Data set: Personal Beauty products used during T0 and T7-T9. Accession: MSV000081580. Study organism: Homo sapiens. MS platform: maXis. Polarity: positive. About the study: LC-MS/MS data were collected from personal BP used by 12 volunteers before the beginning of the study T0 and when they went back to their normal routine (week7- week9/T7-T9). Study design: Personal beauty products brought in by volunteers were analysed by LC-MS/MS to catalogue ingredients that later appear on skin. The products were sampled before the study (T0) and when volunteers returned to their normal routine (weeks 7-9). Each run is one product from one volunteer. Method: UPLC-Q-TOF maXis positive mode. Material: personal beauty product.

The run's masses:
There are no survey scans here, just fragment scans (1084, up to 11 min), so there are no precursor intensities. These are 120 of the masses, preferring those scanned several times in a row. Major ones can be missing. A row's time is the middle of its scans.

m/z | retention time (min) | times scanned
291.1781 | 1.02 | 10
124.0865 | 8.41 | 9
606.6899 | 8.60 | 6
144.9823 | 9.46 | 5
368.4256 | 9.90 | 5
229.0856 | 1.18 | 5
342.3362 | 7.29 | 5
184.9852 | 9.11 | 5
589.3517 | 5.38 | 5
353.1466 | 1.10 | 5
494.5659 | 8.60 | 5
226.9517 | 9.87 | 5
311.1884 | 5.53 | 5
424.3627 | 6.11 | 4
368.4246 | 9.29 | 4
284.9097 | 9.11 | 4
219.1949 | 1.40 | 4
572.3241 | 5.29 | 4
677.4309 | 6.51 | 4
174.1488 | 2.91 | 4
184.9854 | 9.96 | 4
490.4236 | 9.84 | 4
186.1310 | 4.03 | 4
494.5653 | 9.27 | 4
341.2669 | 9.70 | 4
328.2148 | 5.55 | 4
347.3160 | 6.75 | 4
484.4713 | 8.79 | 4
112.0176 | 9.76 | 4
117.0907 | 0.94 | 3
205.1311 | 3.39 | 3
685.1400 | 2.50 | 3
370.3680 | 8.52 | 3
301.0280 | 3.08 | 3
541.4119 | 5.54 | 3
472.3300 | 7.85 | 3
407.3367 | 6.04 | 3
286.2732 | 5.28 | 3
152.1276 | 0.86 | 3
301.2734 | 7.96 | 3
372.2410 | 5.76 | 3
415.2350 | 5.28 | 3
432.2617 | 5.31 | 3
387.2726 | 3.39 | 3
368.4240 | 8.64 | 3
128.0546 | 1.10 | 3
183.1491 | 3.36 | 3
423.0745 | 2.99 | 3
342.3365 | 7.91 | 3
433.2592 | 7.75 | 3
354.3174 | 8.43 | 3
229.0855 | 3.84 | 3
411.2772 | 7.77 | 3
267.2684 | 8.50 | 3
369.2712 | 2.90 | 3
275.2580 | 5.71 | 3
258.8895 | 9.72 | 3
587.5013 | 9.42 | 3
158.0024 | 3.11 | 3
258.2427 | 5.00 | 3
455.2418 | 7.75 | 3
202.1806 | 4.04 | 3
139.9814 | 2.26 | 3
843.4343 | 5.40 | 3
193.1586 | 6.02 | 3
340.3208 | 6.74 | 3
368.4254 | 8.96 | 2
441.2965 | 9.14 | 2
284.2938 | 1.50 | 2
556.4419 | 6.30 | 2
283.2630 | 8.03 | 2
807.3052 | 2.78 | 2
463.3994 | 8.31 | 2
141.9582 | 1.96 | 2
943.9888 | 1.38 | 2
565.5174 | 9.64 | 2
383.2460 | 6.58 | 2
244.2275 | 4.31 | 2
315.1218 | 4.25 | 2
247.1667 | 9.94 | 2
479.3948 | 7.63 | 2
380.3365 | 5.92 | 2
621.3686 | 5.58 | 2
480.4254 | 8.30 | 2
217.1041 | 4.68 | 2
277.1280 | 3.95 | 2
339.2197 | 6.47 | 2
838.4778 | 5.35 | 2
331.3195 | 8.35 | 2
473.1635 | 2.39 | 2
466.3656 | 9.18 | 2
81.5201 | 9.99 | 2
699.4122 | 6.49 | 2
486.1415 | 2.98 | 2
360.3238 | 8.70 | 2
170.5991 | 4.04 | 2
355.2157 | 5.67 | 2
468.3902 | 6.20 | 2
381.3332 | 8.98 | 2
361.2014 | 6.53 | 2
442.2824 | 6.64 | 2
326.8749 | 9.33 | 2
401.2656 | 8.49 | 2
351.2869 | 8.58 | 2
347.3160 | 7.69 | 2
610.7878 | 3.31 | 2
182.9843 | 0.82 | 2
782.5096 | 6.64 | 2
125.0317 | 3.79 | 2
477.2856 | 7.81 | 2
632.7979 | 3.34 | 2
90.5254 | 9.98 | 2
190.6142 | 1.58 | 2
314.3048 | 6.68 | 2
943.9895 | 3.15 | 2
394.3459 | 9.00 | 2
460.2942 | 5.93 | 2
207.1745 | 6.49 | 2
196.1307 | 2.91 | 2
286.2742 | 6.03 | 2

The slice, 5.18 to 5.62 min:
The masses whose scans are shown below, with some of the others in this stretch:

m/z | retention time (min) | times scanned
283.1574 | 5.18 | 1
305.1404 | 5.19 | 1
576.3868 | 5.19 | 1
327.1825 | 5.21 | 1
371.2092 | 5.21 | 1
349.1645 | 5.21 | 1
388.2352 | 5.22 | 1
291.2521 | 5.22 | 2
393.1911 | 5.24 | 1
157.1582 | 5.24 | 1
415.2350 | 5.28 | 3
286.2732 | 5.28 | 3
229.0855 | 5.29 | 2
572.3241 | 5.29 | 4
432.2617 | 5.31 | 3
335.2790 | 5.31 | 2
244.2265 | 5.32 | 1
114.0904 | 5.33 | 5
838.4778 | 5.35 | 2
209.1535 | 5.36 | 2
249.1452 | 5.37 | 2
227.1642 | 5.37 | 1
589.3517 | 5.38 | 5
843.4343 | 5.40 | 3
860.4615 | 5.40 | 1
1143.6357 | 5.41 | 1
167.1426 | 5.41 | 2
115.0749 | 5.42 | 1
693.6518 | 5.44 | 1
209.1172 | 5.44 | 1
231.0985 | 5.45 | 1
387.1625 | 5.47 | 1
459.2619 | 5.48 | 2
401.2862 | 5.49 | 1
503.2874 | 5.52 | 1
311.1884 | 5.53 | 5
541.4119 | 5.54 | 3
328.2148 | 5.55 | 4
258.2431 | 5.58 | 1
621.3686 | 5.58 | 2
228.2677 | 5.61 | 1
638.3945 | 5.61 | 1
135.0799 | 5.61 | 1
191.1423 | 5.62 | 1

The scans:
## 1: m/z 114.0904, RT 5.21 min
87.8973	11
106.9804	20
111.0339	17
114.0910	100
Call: Ion formula probably C6H12NO+. This scan alone may not settle the call.

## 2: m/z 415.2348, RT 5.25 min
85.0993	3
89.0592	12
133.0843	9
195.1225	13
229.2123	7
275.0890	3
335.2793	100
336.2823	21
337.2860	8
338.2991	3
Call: Mass differences fit SO3 to 335.2793. Small ions: 89.0592 C4H9O2+. No formula scored well. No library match.

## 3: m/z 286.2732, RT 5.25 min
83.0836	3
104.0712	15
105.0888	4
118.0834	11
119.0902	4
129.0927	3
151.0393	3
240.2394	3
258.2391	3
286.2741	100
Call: Small ions: 104.0712 C4H10NO2+. No formula scored well. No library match.

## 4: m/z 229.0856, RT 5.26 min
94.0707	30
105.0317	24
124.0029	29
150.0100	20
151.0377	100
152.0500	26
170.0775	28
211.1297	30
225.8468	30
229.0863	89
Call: Ion formula probably C14H13O3+. Much of the strong signal is not assigned to this ion.

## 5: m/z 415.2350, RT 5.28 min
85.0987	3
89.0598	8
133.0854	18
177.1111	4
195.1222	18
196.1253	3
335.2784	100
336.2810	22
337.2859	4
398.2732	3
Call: Mass differences fit SO3 to 335.2784. Small ions: 89.0598 C4H9O2+. No formula scored well. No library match.

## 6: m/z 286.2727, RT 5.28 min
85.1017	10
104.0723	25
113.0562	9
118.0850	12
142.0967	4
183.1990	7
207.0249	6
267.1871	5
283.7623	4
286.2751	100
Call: Small ions: 118.0850 C5H12NO2+, 85.1017 C6H13+. No formula scored well. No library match.

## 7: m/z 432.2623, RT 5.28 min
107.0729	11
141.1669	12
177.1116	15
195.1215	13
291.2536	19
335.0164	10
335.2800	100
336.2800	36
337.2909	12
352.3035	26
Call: Mass differences fit SO3 to 352.3035. No formula scored well. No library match.

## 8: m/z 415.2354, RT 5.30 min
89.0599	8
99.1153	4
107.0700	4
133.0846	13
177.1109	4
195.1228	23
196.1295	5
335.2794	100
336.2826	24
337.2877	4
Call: Mass differences fit SO3 to 335.2794. Small ions: 89.0599 C4H9O2+. Candidate ion formulas, none certain: C18H41O6P2+, score 0.08. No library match.

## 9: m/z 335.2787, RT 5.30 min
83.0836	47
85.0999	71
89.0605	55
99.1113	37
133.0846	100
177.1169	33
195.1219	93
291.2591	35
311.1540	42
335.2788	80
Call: Ion formula probably C18H39O5+. This scan alone may not settle the call.

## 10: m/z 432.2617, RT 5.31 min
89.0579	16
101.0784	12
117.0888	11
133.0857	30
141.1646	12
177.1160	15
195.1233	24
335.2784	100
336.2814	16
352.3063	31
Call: Mass differences fit SO3 to 352.3063. Small ions: 141.1646 C10H21+. No formula scored well. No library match.

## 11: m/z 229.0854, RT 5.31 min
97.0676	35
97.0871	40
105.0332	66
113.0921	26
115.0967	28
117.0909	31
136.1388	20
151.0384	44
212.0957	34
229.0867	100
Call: Ion formula probably C14H13O3+.

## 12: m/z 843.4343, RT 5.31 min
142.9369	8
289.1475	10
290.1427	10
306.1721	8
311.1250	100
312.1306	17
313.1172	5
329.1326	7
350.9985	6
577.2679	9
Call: Ion formula probably C42H67O17+. Another ion of the same compound would help confirm this.
Peak formulas, by exact mass: m/z 329.1326 C26H17+ | m/z 311.1250 C19H19O4+

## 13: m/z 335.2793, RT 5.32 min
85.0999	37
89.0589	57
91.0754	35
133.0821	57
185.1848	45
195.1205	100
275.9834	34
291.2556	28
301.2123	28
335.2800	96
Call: Ion C18H39O5+, likely [M+H]+ of C18H38O5; structure open. Much of the strong signal is not assigned to this ion.

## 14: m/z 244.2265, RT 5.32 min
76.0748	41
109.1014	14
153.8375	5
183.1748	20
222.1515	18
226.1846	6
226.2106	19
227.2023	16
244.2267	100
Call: Ion C14H30NO2+, likely [M+H]+ of C14H29NO2; structure open.
Peak formulas, by exact mass: m/z 244.2267 C14H30NO2+ (precursor) | m/z 227.2023 C14H27O2+ loss of NH3 | m/z 183.1748 C12H23O+ loss of C2H7NO | m/z 109.1014 C8H13+ | m/z 76.0748 C3H10NO+
Chance of each structure for C14H29NO2 [M+H]+: N-(2-hydroxypropyl)undecanamide, CCCCCCCCCCC(=O)NCC(C)O (in silico): 19% | N-lauroylethanolamine, CCCCCCCCCCCC(=O)NCCO: 5% | N-(3-hydroxypropyl)undecanamide, CCCCCCCCCCC(=O)NCCCO: 4% | none of these: 72%

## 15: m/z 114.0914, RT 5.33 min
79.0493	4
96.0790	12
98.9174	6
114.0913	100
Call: Ion formula C6H12NO+; adduct and structure open. This scan alone may not settle the call.

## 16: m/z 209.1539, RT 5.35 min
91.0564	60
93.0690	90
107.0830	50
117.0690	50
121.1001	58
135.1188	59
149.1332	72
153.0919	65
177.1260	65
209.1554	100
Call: Ion formula C13H21O2+; adduct and structure open.

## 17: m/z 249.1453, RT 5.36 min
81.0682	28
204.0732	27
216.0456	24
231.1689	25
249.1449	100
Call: Ion formula probably C13H22NaO3+. Another ion of the same compound would help confirm this.

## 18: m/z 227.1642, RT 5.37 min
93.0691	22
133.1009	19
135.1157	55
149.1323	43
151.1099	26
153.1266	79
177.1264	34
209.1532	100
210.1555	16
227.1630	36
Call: Tentatively Methyl dihydrojasmonate, CCCCCC1C(=O)CCC1CC(=O)OC or a related isomer (C13H22O3, [M+H]+).
Peak formulas, by exact mass: m/z 227.1630 C13H23O3+ (precursor) | m/z 209.1532 C13H21O2+ loss of H2O | m/z 177.1264 C12H17O+ | m/z 153.1266 C10H17O+ loss of C3H6O2 | m/z 149.1323 C11H17+ loss of C2H6O3 | m/z 135.1157 C10H15+ loss of C3H8O3 | m/z 133.1009 C10H13+ | m/z 93.0691 C7H9+

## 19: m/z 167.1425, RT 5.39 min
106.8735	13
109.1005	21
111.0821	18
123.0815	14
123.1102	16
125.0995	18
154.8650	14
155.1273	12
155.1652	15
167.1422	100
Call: Ion C11H19O+, likely [M+H]+ of C11H18O; structure open.

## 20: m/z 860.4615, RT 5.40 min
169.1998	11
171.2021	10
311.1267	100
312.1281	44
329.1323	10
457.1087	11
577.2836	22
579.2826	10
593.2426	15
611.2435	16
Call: Ion formula probably C42H70NO17+. This scan alone may not settle the call.
Peak formulas, by exact mass: m/z 593.2426 C26H41O15+ | m/z 577.2836 C27H45O13+ | m/z 329.1323 C26H17+ | m/z 311.1267 C19H19O4+

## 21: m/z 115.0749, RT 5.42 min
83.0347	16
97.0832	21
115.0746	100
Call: Ion formula C6H11O2+; adduct and structure open. Possibly formed in the source.

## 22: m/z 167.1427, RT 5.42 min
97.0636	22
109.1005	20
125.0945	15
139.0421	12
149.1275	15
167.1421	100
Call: Ion C11H19O+, likely [M+H]+ of C11H18O; structure open.
Peak formulas, by exact mass: m/z 167.1421 C11H19O+ (precursor) | m/z 125.0945 C8H13O+ loss of C3H6 | m/z 109.1005 C8H13+ loss of C3H6O | m/z 97.0636 C6H9O+ loss of C5H10
Chance of each structure for C11H18O [M+H]+: 2-Hexylidenecyclopentanone, CCCCCC=C1CCCC1=O: 9% | 3,6-dimethyl-6-propan-2-ylcyclohex-2-en-1-one, CC1=CC(=O)C(C)(C(C)C)CC1: 8% | 4-methyl-2-(2-methylpropylidene)cyclohexan-1-one, CC(C)C=C1CC(C)CCC1=O: 6% | none of these: 77%

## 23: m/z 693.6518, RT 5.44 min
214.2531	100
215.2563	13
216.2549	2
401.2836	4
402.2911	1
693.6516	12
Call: Candidate ion formulas, none certain: C43H85N2O4+, score 0.09. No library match.

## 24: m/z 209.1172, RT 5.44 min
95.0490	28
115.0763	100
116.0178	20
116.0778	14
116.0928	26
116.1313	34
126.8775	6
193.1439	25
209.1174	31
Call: Tentatively 2-Phenoxyethyl isobutyrate, CC(C)C(=O)OCCOc1ccccc1 (C12H16O3, [M+H]+).
Peak formulas, by exact mass: m/z 209.1174 C12H17O3+ (precursor) | m/z 115.0763 C6H11O2+ loss of C6H6O | m/z 95.0490 C6H7O+
Chance of each structure for C12H16O3 [M+H]+: 2-Phenoxyethyl isobutyrate, CC(C)C(=O)OCCOc1ccccc1: 51% | none of these: 49%

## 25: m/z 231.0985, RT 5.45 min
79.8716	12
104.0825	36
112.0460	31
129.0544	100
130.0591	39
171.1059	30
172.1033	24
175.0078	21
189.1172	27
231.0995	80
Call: Appears at about the same time as scan 24, and together they fit one molecule, C12H16O3, as [M+H]+ there and [M+Na]+ here. That would make the ion C12H16NaO3+.

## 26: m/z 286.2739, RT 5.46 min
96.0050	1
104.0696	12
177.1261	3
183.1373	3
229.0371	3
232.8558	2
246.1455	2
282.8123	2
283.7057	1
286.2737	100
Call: Ion formula probably C17H36NO2+.

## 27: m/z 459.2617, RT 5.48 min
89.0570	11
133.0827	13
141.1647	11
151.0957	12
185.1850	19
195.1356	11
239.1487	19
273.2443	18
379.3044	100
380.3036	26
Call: Mass differences fit SO3 to 379.3044. Small ions: 141.1647 C10H21+. No formula scored well. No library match.

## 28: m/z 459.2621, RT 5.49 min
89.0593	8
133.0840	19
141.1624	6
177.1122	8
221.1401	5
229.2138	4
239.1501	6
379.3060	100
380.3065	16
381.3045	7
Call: Mass differences fit SO3 to 379.3060. Small ions: 141.1624 C10H21+, 89.0593 C4H9O2+. No formula scored well. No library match.

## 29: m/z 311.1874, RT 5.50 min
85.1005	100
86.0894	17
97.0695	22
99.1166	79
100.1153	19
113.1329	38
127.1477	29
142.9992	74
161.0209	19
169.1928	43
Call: Small ions: 127.1477 C9H19+, 113.1329 C8H17+, 99.1166 C7H15+, 85.1005 C6H13+. No formula scored well. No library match.

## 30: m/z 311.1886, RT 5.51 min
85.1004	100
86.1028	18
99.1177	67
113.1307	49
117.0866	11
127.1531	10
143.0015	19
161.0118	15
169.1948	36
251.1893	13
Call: Tentatively C12-ae1s (tentative), CCCCCCCCCCCCOCCOS(=O)(=O)O or a related isomer (C14H30O5S, [M+H]+). Another ion of the same compound would help confirm this.
Peak formulas, by exact mass: m/z 169.1948 C12H25+ | m/z 143.0015 C2H7O5S+ | m/z 99.1177 C7H15+ | m/z 85.1004 C6H13+

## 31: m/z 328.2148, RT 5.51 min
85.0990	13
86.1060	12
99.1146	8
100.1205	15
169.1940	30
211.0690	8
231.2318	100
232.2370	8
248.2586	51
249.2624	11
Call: Comes out with scan 30, and the two masses fit one molecule, C14H30O5S, as [M+H]+ there and [M+NH4]+ here. Tentatively C12-ae1s (tentative), CCCCCCCCCCCCOCCOS(=O)(=O)O or a related isomer (C14H30O5S, [M+NH4]+). Another ion of the same compound would help confirm this.
Peak formulas, by exact mass: m/z 231.2318 C14H31O2+ loss of H3NO3S | m/z 169.1940 C12H25+

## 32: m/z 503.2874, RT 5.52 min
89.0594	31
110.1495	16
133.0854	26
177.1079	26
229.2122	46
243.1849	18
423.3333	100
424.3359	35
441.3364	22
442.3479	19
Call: Small ions: 89.0594 C4H9O2+. No formula scored well. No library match.

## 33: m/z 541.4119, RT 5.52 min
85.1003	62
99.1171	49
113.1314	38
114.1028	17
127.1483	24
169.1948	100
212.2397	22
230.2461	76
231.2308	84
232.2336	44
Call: Small ions: 169.1948 C12H25+, 127.1483 C9H19+, 113.1314 C8H17+, 99.1171 C7H15+, 85.1003 C6H13+. No formula scored well. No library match.

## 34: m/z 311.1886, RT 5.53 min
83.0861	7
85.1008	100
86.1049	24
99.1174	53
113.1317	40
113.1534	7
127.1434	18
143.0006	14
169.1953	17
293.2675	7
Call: Tentatively C12-ae1s (tentative), CCCCCCCCCCCCOCCOS(=O)(=O)O or a related isomer (C14H30O5S, [M+H]+). Another ion of the same compound would help confirm this.
Peak formulas, by exact mass: m/z 169.1953 C12H25+ | m/z 143.0006 C2H7O5S+ | m/z 113.1317 C8H17+ | m/z 99.1174 C7H15+ | m/z 85.1008 C6H13+ | m/z 83.0861 C6H11+

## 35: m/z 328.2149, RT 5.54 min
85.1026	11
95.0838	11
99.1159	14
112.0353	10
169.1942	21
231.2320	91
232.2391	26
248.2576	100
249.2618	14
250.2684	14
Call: Comes out with scan 30, and together they fit one molecule, C14H30O5S, as [M+H]+ there and [M+NH4]+ here. That would make the ion C14H34NO5S+.

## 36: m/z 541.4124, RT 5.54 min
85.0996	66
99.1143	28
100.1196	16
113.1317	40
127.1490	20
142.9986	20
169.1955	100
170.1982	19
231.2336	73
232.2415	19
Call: Small ions: 169.1955 C12H25+, 127.1490 C9H19+, 113.1317 C8H17+. No formula scored well. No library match.

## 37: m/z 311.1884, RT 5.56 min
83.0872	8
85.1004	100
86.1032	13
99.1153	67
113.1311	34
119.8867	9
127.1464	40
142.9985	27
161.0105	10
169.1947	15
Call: Tentatively C12-ae1s (tentative), CCCCCCCCCCCCOCCOS(=O)(=O)O or a related isomer (C14H30O5S, [M+H]+). Another ion of the same compound would help confirm this.
Peak formulas, by exact mass: m/z 169.1947 C12H25+ | m/z 113.1311 C8H17+ | m/z 99.1153 C7H15+ | m/z 85.1004 C6H13+

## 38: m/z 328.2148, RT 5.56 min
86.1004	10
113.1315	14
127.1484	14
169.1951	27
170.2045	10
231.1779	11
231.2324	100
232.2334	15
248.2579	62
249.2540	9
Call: Appears at about the same time as scan 30, and together they fit one molecule, C14H30O5S, as [M+H]+ there and [M+NH4]+ here. Tentatively C12-ae1s (tentative), CCCCCCCCCCCCOCCOS(=O)(=O)O or a related isomer (C14H30O5S, [M+NH4]+). Another ion of the same compound would help confirm this.
Peak formulas, by exact mass: m/z 231.2324 C14H31O2+ loss of H3NO3S | m/z 231.1779 C13H27OS+ | m/z 169.1951 C12H25+ | m/z 127.1484 C9H19+ | m/z 113.1315 C8H17+

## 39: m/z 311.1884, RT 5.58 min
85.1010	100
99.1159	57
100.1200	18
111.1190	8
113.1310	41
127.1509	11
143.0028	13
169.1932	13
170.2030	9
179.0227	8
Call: Tentatively C12-ae1s (tentative), CCCCCCCCCCCCOCCOS(=O)(=O)O or a related isomer (C14H30O5S, [M+H]+). Another ion of the same compound would help confirm this.
Peak formulas, by exact mass: m/z 113.1310 C8H17+ | m/z 99.1159 C7H15+ | m/z 85.1010 C6H13+

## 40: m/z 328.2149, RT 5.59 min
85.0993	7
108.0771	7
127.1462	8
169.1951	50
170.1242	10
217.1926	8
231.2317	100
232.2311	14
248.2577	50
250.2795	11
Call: Elutes with scan 30, and the two masses fit one molecule, C14H30O5S, as [M+H]+ there and [M+NH4]+ here. Tentatively C12-ae1s (tentative), CCCCCCCCCCCCOCCOS(=O)(=O)O or a related isomer (C14H30O5S, [M+NH4]+). Another ion of the same compound would help confirm this.
Peak formulas, by exact mass: m/z 231.2317 C14H31O2+ loss of H3NO3S | m/z 169.1951 C12H25+

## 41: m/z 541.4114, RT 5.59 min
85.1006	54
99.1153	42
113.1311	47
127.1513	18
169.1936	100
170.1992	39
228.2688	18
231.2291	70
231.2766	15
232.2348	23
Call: Small ions: 169.1936 C12H25+, 113.1311 C8H17+, 85.1006 C6H13+. No formula scored well. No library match.

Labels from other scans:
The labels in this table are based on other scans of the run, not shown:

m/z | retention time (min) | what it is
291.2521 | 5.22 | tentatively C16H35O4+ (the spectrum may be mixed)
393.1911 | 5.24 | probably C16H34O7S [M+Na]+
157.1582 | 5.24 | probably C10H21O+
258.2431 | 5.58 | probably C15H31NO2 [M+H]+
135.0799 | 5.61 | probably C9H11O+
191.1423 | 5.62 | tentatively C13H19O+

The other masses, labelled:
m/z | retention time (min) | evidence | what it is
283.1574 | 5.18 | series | probably a PEG-type polymer or detergent, in a series with steps of C2H4O
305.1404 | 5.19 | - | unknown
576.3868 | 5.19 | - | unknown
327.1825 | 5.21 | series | probably a PEG-type polymer or detergent, in a series with steps of C2H4O
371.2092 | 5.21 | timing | probably [M+H]+ of the molecule that gives 393.1911 (C16H34O7S)
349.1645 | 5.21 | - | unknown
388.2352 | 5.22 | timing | probably [M+NH4]+ of the molecule that gives 393.1911 (C16H34O7S)
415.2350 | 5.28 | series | probably a PEG-type polymer or detergent, in a series with steps of C2H4O
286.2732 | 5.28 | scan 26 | tentatively C17H36NO2+
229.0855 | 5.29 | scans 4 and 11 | tentatively C14H13O3+ (the spectrum may be mixed)
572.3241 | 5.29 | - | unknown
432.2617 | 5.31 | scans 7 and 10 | unknown
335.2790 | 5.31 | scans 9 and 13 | probably C18H38O5 [M+H]+ (the spectrum may be mixed)
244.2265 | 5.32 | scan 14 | probably C14H29NO2 [M+H]+
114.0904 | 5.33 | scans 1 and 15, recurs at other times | tentatively C6H12NO+ (perhaps background, or a peak's tail)
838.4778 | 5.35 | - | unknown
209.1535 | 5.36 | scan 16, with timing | probably [M+H-H2O]+ of the molecule that gives 227.1642 (tentatively Methyl dihydrojasmonate or an isomer)
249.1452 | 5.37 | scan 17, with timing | probably [M+Na]+ of the molecule that gives 227.1642 (tentatively Methyl dihydrojasmonate or an isomer)
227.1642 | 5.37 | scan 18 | tentatively Methyl dihydrojasmonate or an isomer, C13H22O3 [M+H]+
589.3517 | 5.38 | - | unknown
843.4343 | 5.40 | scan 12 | tentatively C42H67O17+
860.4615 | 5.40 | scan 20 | tentatively C42H70NO17+
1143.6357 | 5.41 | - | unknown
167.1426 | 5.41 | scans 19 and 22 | probably C11H18O [M+H]+
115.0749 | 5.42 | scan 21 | probably C6H11O2+
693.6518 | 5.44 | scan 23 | unknown
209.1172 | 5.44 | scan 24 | tentatively 2-Phenoxyethyl isobutyrate, C12H16O3 [M+H]+
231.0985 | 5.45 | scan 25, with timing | probably [M+Na]+ of the molecule that gives 209.1172 (tentatively 2-Phenoxyethyl isobutyrate)
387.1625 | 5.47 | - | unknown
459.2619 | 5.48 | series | probably a PEG-type polymer or detergent, in a series with steps of C2H4O
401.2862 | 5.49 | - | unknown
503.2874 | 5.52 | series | probably a PEG-type polymer or detergent, in a series with steps of C2H4O
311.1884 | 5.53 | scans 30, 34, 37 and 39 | tentatively C12-ae1s (tentative) or an isomer, C14H30O5S [M+H]+, usually a lab contaminant
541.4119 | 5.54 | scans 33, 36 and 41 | unknown
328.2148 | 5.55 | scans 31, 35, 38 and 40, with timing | probably [M+NH4]+ of the molecule that gives 311.1884 (tentatively C12-ae1s (tentative) or an isomer), usually a lab contaminant
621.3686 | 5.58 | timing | probably [2M+H]+ of the molecule that gives 311.1884 (tentatively C12-ae1s (tentative) or an isomer), usually a lab contaminant
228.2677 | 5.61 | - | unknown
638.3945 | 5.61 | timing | probably [2M+NH4]+ of the molecule that gives 311.1884 (tentatively C12-ae1s (tentative) or an isomer), usually a lab contaminant

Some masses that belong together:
- At 5.24 min, 3 masses probably come from one molecule, C16H34O7S: 393.1911 [M+Na]+, 371.2092 [M+H]+ and 388.2352 [M+NH4]+.
- At 5.37 min, 3 masses probably come from one molecule, tentatively Methyl dihydrojasmonate or an isomer (C13H22O3): 227.1642 [M+H]+, 249.1452 [M+Na]+ and 209.1535 [M+H-H2O]+.
- At 5.44 min, 2 masses probably come from one molecule, tentatively 2-Phenoxyethyl isobutyrate (C12H16O3): 209.1172 [M+H]+ and 231.0985 [M+Na]+.
- At 5.53 min, 4 masses probably come from one molecule, tentatively C12-ae1s (tentative) or an isomer (C14H30O5S), usually a lab contaminant: 311.1884 [M+H]+, 328.2148 [M+NH4]+, 621.3686 [2M+H]+ and 638.3945 [2M+NH4]+.